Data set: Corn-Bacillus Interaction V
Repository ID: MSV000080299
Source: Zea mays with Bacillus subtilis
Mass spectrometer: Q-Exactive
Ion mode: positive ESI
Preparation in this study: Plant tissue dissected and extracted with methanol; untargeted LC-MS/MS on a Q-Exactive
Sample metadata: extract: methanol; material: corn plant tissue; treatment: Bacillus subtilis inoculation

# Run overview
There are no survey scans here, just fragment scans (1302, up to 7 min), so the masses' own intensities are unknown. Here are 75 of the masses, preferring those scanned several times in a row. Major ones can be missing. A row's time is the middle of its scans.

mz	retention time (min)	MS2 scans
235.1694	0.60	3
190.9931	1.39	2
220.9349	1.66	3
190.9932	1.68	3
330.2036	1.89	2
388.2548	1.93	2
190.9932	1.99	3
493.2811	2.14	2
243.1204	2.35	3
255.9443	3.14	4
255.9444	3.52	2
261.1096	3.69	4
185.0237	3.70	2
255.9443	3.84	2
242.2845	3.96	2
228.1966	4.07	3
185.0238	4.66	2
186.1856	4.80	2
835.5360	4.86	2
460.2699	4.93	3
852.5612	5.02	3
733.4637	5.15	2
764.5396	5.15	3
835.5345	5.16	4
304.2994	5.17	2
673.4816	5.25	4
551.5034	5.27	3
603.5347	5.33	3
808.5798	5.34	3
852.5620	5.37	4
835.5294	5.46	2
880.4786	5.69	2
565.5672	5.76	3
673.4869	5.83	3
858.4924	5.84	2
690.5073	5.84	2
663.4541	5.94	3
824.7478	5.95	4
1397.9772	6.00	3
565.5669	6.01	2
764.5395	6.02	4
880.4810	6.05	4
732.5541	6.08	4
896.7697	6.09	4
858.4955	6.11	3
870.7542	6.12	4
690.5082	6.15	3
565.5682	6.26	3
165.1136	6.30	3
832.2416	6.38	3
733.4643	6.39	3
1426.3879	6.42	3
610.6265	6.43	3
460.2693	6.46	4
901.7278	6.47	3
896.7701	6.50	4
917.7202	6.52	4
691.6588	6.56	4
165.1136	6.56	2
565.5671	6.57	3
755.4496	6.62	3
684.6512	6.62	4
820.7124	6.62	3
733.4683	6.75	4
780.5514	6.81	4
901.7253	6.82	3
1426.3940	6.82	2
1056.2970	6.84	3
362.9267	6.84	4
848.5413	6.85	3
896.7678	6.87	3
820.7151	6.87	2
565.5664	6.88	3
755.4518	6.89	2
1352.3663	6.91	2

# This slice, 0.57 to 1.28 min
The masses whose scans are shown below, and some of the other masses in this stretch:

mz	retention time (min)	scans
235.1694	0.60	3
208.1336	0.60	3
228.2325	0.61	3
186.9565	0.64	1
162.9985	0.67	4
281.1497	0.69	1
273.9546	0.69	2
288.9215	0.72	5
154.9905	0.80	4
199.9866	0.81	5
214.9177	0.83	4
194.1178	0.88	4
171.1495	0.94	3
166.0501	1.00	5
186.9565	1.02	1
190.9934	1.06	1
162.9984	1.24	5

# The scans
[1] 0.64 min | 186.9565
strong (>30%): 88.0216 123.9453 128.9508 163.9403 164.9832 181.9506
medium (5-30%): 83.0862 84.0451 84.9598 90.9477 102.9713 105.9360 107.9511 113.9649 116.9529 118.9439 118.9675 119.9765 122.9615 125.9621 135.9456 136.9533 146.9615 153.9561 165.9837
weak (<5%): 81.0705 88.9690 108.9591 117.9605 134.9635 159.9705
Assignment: Reads as inorganic or metal-containing ion. Confidence 0.80.

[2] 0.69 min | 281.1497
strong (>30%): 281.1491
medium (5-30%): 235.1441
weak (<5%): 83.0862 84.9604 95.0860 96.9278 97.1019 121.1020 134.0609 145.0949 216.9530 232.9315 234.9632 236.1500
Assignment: Ion formula probably C14H21N2O4+. A better scan would help confirm this. Confidence 0.72.
Fragment ions: 281.1491 C14H21N2O4+ precursor | 235.1441 C13H19N2O2+ (CH2O2 lost) | 134.0609 C8H8NO+ | 121.1020 C9H13+ | 97.1019 C7H13+ | 95.0860 C7H11+ | 83.0862 C6H11+

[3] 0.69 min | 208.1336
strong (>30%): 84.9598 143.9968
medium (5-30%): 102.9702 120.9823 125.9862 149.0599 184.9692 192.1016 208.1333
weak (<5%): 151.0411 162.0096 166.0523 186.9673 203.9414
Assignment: Ion formula probably C12H18NO2+. Much of the strong signal is not assigned to this ion.

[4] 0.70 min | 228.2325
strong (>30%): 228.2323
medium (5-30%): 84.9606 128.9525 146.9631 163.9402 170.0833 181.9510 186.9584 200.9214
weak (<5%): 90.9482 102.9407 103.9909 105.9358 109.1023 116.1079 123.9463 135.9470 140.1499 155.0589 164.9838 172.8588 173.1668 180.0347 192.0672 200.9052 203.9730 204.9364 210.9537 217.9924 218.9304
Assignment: Reads as inorganic or metal-containing ion. Confidence 0.80.

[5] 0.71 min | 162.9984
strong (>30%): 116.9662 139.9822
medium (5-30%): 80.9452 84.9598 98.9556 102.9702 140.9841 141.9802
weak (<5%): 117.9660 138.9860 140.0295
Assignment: Reads as inorganic or metal-containing ion. Confidence 0.80.

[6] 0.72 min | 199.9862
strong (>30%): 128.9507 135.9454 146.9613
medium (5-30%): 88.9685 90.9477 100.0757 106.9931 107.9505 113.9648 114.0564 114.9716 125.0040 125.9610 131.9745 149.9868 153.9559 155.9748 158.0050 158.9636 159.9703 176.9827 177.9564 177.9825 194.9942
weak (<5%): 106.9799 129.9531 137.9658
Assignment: Reads as inorganic or metal-containing ion. Confidence 0.80.

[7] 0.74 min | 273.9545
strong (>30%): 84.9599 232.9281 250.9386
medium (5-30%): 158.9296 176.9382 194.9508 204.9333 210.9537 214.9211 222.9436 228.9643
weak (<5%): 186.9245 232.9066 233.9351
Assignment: Reads as inorganic or metal-containing ion. Confidence 0.80.

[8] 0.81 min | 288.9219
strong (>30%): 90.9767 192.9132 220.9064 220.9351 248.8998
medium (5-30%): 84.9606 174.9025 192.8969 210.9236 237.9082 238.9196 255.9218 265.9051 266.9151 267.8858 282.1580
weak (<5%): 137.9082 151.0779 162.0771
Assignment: Reads as inorganic or metal-containing ion. Confidence 0.80.

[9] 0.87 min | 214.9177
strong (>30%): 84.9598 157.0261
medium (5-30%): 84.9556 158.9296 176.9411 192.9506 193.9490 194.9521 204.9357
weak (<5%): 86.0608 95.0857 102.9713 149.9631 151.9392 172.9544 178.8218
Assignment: Reads as inorganic or metal-containing ion. Confidence 0.80.

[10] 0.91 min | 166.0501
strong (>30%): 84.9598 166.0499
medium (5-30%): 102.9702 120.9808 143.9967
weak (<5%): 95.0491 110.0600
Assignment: Probably not a sample metabolite as such: calcium adduct ion, CaC2H12N3O3+. Confidence 0.59.

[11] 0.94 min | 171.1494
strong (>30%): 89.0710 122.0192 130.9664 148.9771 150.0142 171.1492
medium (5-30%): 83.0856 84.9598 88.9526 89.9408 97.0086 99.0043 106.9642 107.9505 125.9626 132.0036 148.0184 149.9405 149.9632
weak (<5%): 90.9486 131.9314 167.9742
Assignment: Ion formula probably C9H19N2O+. A better scan would help confirm this. Much of the strong signal is not assigned to this ion.

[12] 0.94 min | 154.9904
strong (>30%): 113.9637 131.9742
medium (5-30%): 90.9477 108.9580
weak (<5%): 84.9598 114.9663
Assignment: Reads as inorganic or metal-containing ion. Confidence 0.80.

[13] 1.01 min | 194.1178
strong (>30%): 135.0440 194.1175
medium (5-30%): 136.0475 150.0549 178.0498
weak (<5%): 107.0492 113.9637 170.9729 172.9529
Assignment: Likely formula C11H15NO2 ([M+H]+, ion C11H16NO2+). Confidence 0.73.
Fragment ions: 194.1175 C11H16NO2+ precursor | 150.0549 C8H8NO2+ (C3H8 lost) | 135.0440 C8H7O2+ (C3H9N lost) | 107.0492 C7H7O+ (C4H9NO lost)

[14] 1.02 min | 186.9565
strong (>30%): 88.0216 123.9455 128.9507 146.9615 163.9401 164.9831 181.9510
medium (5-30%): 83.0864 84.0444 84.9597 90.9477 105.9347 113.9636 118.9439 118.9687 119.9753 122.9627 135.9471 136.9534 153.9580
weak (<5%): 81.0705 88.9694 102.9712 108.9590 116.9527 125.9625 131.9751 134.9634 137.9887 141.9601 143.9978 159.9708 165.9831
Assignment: Reads as inorganic or metal-containing ion. Confidence 0.80.

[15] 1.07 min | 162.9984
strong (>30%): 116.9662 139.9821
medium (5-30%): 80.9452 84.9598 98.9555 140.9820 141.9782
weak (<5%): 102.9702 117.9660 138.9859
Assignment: Reads as inorganic or metal-containing ion. Confidence 0.80.

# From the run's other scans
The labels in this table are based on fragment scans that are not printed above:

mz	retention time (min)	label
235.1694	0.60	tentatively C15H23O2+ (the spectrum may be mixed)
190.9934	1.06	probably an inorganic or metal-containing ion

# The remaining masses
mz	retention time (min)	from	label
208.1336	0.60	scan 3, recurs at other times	tentatively C12H18NO2+ (the spectrum may be mixed) (perhaps background, or a peak's tail)
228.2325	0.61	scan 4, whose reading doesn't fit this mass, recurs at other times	unknown (perhaps background, or a peak's tail)
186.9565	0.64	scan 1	probably an inorganic or metal-containing ion
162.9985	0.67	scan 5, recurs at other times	probably an inorganic or metal-containing ion (perhaps background, or a peak's tail)
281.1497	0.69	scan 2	tentatively C14H21N2O4+
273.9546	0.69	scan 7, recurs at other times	probably an inorganic or metal-containing ion (perhaps background, or a peak's tail)
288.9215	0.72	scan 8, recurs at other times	probably an inorganic or metal-containing ion (perhaps background, or a peak's tail)
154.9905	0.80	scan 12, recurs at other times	probably an inorganic or metal-containing ion (perhaps background, or a peak's tail)
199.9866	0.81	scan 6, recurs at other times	probably an inorganic or metal-containing ion (perhaps background, or a peak's tail)
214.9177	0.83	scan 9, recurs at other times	probably an inorganic or metal-containing ion (perhaps background, or a peak's tail)
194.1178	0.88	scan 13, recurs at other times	probably C11H15NO2 [M+H]+ (perhaps background, or a peak's tail)
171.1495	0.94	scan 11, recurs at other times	tentatively C9H19N2O+ (the spectrum may be mixed) (perhaps background, or a peak's tail)
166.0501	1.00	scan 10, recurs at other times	probably a calcium adduct ion (perhaps background, or a peak's tail)
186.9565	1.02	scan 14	probably an inorganic or metal-containing ion
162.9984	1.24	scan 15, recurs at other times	probably an inorganic or metal-containing ion (perhaps background, or a peak's tail)